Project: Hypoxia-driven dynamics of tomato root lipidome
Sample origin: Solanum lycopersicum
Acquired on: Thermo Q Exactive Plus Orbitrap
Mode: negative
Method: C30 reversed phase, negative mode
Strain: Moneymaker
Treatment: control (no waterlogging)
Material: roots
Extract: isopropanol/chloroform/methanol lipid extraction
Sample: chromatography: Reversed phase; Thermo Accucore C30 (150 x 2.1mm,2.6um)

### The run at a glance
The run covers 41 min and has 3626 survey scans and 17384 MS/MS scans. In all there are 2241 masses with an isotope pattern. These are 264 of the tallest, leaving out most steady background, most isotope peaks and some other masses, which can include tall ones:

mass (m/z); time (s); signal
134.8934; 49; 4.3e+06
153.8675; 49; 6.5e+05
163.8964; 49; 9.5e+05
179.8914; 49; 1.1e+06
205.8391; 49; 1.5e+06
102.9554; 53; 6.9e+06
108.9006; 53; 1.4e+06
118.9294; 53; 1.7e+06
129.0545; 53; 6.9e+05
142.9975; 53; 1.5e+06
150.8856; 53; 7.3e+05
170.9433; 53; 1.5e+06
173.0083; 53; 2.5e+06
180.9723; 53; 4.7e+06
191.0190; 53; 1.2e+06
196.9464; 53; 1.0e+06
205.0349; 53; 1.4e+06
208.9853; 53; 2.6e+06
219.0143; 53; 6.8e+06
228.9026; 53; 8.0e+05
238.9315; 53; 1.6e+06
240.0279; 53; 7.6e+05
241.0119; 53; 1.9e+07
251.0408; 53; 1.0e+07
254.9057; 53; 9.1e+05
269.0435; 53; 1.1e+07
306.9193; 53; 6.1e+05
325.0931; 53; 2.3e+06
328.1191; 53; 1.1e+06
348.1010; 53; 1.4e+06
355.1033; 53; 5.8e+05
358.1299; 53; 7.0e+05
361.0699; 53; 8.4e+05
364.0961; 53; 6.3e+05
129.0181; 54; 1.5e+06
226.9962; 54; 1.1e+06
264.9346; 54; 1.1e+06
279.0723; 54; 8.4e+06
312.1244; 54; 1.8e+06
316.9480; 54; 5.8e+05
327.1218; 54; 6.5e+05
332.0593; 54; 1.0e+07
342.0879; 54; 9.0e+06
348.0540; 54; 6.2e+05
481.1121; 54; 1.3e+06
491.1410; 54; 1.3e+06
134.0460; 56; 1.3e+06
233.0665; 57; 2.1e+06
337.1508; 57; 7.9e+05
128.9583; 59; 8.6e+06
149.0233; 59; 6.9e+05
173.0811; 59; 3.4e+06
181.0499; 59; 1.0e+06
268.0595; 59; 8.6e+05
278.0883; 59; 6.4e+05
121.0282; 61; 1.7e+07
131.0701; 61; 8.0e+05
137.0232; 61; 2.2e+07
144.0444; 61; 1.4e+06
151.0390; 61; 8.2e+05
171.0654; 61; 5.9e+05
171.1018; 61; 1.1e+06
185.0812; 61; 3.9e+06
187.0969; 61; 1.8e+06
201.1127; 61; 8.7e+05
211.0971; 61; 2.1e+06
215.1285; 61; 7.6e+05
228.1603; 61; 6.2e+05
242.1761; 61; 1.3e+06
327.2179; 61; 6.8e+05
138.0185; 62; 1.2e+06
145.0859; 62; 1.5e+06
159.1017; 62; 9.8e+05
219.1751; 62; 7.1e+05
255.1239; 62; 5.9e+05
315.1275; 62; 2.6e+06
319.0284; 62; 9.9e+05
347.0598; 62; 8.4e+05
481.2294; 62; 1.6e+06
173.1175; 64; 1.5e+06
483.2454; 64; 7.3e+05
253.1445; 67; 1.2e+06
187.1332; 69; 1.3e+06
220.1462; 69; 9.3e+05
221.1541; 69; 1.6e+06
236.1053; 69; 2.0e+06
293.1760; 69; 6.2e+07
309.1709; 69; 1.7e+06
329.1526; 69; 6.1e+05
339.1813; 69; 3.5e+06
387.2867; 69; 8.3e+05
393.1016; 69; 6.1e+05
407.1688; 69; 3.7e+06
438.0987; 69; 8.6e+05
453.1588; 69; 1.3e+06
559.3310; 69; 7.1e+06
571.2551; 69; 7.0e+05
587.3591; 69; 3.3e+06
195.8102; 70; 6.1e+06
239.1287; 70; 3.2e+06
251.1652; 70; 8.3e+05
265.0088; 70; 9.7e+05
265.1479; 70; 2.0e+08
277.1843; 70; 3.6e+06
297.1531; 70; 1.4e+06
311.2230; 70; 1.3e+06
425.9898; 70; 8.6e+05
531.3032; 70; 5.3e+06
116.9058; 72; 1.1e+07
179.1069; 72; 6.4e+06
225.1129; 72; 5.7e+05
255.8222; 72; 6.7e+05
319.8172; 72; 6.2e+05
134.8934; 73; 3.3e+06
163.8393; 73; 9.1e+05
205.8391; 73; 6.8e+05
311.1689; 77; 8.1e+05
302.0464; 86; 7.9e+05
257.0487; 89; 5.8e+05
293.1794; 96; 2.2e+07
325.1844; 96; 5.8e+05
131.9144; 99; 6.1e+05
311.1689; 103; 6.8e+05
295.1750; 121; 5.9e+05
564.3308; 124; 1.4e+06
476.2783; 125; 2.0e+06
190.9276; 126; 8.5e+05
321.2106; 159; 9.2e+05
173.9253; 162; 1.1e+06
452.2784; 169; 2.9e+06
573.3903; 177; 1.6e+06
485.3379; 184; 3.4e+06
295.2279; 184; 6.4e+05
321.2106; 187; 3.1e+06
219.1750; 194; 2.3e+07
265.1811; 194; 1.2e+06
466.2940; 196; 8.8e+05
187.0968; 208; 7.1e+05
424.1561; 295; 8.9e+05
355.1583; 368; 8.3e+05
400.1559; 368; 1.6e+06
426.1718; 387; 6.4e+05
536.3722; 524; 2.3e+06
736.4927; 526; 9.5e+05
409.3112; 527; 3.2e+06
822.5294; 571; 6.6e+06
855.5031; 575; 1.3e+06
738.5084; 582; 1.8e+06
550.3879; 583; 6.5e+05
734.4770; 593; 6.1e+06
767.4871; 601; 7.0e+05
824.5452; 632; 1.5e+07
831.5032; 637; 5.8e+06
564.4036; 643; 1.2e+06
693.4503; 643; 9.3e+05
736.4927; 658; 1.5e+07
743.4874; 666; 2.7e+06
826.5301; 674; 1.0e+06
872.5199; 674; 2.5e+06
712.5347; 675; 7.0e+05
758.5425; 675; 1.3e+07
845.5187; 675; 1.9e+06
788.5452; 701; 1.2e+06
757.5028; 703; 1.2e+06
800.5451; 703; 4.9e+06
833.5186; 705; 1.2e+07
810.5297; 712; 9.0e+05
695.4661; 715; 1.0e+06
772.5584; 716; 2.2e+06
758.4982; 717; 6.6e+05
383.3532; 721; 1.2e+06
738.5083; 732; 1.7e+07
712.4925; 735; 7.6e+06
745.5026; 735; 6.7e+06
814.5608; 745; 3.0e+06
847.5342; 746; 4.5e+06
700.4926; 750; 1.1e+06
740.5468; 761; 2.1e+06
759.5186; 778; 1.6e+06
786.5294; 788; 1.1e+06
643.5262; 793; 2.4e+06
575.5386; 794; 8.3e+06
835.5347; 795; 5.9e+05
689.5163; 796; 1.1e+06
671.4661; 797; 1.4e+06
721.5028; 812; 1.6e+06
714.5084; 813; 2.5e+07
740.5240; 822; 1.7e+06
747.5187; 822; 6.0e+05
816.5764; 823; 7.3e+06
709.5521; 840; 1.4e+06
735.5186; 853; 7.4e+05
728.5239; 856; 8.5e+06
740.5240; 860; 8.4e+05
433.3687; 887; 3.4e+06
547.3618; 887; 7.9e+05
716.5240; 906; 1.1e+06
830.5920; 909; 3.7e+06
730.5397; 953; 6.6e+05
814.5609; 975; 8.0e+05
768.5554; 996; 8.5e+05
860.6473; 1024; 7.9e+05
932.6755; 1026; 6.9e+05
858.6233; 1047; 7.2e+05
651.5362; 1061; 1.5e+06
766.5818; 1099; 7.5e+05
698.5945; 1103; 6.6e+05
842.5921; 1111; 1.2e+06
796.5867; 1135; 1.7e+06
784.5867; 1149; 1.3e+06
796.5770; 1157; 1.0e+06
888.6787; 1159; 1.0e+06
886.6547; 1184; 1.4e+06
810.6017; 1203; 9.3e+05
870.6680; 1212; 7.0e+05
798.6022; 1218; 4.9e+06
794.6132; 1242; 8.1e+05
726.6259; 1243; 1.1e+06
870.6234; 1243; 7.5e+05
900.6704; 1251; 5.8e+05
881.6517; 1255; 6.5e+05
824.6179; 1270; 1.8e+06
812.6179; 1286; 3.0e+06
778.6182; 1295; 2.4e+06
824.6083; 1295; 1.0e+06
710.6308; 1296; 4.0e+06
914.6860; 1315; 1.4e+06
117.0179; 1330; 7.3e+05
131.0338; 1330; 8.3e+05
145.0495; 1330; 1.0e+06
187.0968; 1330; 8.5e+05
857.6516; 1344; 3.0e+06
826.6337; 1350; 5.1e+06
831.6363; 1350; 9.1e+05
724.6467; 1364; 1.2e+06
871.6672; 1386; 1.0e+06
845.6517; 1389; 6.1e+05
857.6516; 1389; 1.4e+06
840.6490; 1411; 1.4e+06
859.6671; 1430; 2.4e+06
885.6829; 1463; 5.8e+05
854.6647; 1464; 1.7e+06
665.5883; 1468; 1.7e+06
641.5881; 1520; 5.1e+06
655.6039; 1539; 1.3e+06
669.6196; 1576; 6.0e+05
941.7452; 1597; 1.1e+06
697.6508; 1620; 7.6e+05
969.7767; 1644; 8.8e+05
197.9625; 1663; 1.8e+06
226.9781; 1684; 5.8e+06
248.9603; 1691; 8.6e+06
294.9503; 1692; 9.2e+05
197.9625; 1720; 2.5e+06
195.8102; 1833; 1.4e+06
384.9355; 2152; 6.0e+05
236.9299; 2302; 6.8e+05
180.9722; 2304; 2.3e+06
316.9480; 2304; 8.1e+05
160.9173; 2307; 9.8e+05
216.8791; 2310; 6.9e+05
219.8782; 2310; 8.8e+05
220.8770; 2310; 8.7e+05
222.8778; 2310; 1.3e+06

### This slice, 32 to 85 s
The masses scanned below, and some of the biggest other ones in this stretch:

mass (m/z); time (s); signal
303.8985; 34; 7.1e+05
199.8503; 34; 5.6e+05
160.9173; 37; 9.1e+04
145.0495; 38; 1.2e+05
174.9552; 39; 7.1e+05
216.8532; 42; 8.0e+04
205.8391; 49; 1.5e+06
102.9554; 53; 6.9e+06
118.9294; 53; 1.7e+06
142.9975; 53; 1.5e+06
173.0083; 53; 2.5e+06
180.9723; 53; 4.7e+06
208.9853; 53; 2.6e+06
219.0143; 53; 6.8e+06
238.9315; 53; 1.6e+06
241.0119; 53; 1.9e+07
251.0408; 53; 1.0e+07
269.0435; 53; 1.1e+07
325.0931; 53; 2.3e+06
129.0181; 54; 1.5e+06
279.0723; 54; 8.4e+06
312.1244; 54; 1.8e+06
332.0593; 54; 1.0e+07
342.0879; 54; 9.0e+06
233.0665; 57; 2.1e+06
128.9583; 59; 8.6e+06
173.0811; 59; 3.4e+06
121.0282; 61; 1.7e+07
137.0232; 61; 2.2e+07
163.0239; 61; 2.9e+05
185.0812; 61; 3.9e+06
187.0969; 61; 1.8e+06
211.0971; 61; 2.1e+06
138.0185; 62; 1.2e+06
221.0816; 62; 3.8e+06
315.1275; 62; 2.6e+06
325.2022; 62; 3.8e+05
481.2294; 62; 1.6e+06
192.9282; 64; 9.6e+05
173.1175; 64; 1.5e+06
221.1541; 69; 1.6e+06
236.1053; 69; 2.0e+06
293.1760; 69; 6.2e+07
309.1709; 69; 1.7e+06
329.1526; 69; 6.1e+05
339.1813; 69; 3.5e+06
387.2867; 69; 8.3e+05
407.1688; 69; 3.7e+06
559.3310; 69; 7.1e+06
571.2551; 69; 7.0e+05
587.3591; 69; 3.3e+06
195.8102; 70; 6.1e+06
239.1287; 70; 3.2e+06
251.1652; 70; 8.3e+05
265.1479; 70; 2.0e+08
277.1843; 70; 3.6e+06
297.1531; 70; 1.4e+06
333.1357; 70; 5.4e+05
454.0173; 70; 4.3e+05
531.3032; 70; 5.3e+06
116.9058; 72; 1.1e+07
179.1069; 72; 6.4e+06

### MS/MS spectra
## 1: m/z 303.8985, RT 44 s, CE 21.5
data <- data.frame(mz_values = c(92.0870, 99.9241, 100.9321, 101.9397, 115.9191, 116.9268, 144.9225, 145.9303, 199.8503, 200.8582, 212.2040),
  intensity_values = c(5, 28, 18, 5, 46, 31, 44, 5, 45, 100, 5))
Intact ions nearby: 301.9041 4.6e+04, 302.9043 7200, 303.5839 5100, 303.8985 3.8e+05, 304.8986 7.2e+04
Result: Likely inorganic or metal-containing ion. (p = 0.80)

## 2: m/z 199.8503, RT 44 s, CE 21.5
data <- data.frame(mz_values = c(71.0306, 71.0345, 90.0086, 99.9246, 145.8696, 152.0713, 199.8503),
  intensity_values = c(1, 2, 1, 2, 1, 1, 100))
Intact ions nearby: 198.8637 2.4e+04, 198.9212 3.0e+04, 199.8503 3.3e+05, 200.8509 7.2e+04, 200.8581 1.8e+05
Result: Likely inorganic or metal-containing ion. A better scan would help confirm this. (p = 0.78)

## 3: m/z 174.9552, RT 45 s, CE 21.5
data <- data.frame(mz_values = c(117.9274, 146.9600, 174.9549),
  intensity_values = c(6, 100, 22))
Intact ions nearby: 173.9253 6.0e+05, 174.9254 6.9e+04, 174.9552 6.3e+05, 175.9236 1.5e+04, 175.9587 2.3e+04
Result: Likely inorganic or metal-containing ion. (p = 0.80)

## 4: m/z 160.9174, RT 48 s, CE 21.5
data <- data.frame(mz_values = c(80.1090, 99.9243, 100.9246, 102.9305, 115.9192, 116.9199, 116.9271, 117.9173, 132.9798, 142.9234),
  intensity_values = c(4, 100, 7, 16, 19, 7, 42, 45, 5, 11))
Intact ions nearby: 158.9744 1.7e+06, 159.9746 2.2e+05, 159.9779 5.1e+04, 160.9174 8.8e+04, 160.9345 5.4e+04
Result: Likely inorganic or metal-containing ion. (p = 0.80) The spectrum may be mixed.

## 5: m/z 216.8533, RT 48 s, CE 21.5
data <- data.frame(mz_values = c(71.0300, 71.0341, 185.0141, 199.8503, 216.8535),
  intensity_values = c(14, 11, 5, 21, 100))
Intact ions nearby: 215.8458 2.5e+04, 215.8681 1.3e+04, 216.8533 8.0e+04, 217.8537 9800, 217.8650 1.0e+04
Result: Likely inorganic or metal-containing ion. (p = 0.80)

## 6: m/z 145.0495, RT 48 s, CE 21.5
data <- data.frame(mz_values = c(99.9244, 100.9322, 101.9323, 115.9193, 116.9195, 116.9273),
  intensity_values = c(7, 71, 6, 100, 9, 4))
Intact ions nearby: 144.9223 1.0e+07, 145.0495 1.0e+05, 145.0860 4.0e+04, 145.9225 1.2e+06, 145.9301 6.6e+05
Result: Likely inorganic or metal-containing ion. (p = 0.80) The spectrum may be mixed.

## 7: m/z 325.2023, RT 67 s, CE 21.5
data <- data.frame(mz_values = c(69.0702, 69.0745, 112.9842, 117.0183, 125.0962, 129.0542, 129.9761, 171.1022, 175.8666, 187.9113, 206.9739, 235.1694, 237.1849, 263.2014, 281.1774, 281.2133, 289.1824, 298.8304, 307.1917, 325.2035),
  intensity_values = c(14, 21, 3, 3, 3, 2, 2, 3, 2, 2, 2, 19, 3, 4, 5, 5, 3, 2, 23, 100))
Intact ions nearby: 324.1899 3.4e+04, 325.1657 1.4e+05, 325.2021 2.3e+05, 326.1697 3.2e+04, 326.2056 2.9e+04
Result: Best ion formula, uncertain: C18H29O5-. (p = 0.74).
Candidates for C18H30O5 [M-H]-, with the chance of each:
  3-[3-(2-carboxyethyl)-2-oxocyclododecyl]propanoic acid, O=C(O)CCC1CCCCCCCCCC(CCC(=O)O)C1=O, p=8%
  CCC(O)C1CC(C=CC=CCCCCCCCC(=O)O)OO1, p=7%
  CCC=CCC1C(O)CC(O)C1C=CC(O)CCCCC(=O)O, p=6%
  not listed, p=79%
Peaks:
  69.0702 = C5H9-
  117.0183 = C4H5O4-
  125.0962 = C8H13O-
  171.1022 = C9H15O3-
  235.1694 = C15H23O2- (C3H6O3 lost)
  263.2014 = C17H27O2- (CH2O3 lost)
  307.1917 = C18H27O4- (H2O lost)
  325.2035 = C18H29O5- precursor

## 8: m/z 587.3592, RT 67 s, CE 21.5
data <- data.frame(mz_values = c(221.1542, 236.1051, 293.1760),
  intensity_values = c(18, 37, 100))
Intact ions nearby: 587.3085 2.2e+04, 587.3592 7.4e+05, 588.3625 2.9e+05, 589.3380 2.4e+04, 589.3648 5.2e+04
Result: Best ion formula, uncertain: C34H51O8-. (p = 0.77).
Peaks:
  221.1542 = C14H21O2-
  236.1051 = C13H16O4-•
  293.1760 = C17H25O4-

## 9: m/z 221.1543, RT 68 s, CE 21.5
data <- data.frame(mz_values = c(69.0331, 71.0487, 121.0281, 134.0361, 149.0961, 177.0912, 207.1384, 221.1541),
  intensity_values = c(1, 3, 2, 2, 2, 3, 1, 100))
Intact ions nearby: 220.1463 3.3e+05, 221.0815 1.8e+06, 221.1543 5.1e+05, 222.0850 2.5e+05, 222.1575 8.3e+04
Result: Appears at about the same time as scan 8, whose fragments include this mass, so it may be a piece formed before the scan. Going by this scan only: Best ion formula, uncertain: C14H21O2-. A better scan would help confirm this. The spectrum may be mixed.

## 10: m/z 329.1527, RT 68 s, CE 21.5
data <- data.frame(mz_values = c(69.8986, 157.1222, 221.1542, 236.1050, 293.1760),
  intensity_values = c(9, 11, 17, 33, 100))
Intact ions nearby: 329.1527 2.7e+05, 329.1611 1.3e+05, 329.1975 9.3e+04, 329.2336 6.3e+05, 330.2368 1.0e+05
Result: C17H26ClO4-; most likely C17H26O4 as [M+Cl]-. No structure assigned. (p = 0.76) The spectrum may be mixed.
Peaks:
  221.1542 = C14H21O2-
  293.1760 = C17H25O4- (HCl lost)

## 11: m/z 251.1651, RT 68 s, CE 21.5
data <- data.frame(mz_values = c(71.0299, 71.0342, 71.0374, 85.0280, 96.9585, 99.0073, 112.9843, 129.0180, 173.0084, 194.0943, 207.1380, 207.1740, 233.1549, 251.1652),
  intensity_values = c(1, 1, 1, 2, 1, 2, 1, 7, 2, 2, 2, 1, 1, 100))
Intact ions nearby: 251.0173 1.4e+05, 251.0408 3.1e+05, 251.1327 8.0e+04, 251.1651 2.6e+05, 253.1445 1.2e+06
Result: The ion is C15H23O3-. The spectrum may be mixed.

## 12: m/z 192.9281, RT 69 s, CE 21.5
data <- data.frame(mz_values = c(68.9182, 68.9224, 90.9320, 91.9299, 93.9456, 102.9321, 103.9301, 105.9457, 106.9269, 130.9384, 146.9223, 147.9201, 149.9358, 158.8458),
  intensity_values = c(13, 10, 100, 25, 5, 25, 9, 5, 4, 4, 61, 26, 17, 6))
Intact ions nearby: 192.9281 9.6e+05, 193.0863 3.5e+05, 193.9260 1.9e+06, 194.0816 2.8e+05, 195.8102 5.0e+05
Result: Likely inorganic or metal-containing ion. (p = 0.80)

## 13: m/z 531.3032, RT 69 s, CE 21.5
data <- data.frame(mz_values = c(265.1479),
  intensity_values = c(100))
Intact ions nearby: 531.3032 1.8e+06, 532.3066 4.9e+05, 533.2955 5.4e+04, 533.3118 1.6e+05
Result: The ion is C24H51O8S2-. This ion alone may not settle the call. (p = 0.98).
Peaks:
  265.1479 = C12H25O4S-

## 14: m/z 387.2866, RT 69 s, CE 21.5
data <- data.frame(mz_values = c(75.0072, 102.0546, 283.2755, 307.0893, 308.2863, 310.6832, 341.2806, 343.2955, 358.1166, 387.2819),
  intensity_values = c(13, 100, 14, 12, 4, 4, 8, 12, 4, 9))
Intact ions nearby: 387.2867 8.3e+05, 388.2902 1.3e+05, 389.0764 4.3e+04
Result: Best ion formula, uncertain: C20H39N2O5-.

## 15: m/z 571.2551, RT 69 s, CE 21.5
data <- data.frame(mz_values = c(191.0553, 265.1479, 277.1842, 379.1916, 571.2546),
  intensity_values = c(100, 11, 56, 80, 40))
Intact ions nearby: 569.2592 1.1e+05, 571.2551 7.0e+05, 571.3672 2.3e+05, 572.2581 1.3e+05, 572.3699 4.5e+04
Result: Best ion formula, uncertain: C31H39O10-. (p = 0.50).
Peaks:
  191.0553 = C7H11O6-
  379.1916 = C24H27O4-
  571.2546 = C31H39O10- precursor

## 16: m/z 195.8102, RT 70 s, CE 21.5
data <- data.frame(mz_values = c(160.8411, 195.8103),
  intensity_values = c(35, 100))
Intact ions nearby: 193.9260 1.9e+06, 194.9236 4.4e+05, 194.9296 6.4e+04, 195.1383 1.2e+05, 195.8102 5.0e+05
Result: Likely inorganic or metal-containing ion. A better scan would help confirm this. (p = 0.78)

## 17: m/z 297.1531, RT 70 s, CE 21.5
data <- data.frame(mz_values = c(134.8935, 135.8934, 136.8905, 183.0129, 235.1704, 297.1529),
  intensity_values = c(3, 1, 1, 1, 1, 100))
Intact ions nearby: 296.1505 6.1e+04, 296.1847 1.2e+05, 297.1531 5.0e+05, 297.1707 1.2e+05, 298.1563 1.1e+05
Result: Best ion formula, uncertain: C16H25O3S-.

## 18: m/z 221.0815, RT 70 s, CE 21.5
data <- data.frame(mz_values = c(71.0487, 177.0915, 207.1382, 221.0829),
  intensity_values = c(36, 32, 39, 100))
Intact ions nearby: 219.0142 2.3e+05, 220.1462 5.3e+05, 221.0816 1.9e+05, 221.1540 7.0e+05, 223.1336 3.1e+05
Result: The ion is C12H13O4-. A better scan would help confirm this. The spectrum may be mixed.

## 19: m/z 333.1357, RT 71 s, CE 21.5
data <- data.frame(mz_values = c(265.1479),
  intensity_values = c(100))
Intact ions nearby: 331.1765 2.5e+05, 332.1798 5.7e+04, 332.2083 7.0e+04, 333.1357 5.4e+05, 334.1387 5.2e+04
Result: Likely Dodecyl sulfate, CCCCCCCCCCCCOS(=O)(=O)O or a close isomer (C12H26O4S, [M-H+HCOONa]-). (p = 0.78). Likely class: Organic sulfuric acids and derivatives. This ion alone may not settle the call.
Peaks:
  265.1479 = C12H25O4S- (CHNaO2 lost)

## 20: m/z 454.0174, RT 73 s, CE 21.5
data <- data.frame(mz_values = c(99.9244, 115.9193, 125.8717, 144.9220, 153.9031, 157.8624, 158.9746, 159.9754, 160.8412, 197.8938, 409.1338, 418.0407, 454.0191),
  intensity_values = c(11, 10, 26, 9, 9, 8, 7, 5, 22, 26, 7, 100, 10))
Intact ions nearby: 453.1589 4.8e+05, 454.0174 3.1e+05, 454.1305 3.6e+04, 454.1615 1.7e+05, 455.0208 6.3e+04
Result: Likely inorganic or metal-containing ion. (p = 0.80)

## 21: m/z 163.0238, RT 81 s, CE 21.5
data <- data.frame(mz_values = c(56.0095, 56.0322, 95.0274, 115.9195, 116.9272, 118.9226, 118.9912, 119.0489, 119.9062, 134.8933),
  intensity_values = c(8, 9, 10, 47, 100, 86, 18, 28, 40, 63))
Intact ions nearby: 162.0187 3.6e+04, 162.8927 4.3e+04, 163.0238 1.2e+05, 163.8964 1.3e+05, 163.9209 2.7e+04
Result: Likely inorganic or metal-containing ion. (p = 0.80)

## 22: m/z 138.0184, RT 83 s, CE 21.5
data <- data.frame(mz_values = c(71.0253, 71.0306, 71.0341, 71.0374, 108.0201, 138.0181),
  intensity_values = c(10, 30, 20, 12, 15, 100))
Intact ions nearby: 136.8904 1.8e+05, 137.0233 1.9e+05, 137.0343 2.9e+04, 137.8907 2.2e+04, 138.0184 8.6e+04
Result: Likely inorganic or metal-containing ion. A better scan would help confirm this. (p = 0.78)

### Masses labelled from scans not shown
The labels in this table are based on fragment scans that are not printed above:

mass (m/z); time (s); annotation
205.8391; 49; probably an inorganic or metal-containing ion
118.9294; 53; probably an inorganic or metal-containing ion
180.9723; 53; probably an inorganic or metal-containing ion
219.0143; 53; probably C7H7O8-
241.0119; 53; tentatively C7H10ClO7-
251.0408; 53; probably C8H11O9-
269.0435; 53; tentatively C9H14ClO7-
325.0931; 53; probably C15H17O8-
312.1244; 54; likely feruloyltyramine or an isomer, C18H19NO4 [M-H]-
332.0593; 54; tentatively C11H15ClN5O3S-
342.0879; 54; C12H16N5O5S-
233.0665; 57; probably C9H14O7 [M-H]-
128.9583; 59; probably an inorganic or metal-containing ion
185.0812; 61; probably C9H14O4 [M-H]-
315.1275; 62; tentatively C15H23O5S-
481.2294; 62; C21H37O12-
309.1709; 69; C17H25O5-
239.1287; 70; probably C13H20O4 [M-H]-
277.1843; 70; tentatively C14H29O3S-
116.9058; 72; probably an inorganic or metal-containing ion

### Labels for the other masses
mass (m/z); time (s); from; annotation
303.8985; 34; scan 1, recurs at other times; probably an inorganic or metal-containing ion (perhaps background, or a peak's tail)
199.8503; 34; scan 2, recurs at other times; probably an inorganic or metal-containing ion (perhaps background, or a peak's tail)
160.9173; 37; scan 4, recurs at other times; probably an inorganic or metal-containing ion (perhaps background, or a peak's tail)
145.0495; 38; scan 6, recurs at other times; probably an inorganic or metal-containing ion (perhaps background, or a peak's tail)
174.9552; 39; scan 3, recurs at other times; probably an inorganic or metal-containing ion (perhaps background, or a peak's tail)
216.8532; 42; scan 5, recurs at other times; probably an inorganic or metal-containing ion (perhaps background, or a peak's tail)
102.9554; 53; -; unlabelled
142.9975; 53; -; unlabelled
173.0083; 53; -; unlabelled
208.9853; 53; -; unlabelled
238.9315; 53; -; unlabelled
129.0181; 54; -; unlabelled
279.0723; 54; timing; probably [M+HCOO]- of the molecule that gives 233.0665 (C9H14O7)
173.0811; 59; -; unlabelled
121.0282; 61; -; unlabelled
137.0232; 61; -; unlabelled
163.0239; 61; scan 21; probably an inorganic or metal-containing ion
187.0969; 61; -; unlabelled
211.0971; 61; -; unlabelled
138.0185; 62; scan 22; probably an inorganic or metal-containing ion
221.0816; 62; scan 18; probably C12H13O4- (the spectrum may be mixed)
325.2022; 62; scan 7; tentatively C18H29O5-
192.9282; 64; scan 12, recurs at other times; probably an inorganic or metal-containing ion (perhaps background, or a peak's tail)
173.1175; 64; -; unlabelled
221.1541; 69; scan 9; tentatively C14H21O2- (the spectrum may be mixed)
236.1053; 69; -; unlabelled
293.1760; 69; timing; probably [M-H]- of the molecule that gives 329.1526 (C17H26O4)
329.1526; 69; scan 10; probably C17H26O4 [M+Cl]- (the spectrum may be mixed)
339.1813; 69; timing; probably [M+HCOO]- of the molecule that gives 329.1526 (C17H26O4)
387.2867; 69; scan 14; tentatively C20H39N2O5-
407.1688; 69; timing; probably [M+CF3COO]- of the molecule that gives 329.1526 (C17H26O4)
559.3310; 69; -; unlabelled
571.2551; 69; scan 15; tentatively C31H39O10-
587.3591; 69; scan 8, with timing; probably [2M-H]- of the molecule that gives 329.1526 (C17H26O4)
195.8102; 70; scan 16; probably an inorganic or metal-containing ion
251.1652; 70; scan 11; probably C15H23O3- (the spectrum may be mixed)
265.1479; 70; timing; probably [M-H]- of the molecule that gives 333.1357 (likely Dodecyl sulfate or an isomer), usually a lab contaminant
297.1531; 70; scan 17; tentatively C16H25O3S-
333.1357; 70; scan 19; likely Dodecyl sulfate or an isomer, C12H26O4S [M-H+HCOONa]-, usually a lab contaminant
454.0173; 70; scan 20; probably an inorganic or metal-containing ion
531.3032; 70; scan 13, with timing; probably [2M-H]- of the molecule that gives 333.1357 (likely Dodecyl sulfate or an isomer), usually a lab contaminant
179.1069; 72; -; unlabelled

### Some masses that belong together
- At 57 s, 2 masses probably come from one molecule, C9H14O7: 233.0665 [M-H]- and 279.0723 [M+HCOO]-.
- At 69 s, 5 masses probably come from one molecule, C17H26O4: 329.1526 [M+Cl]-, 293.1760 [M-H]-, 339.1813 [M+HCOO]-, 407.1688 [M+CF3COO]- and 587.3591 [2M-H]-.
- At 70 s, 3 masses probably come from one molecule, likely Dodecyl sulfate or an isomer (C12H26O4S), usually a lab contaminant: 333.1357 [M-H+HCOONa]-, 265.1479 [M-H]- and 531.3032 [2M-H]-.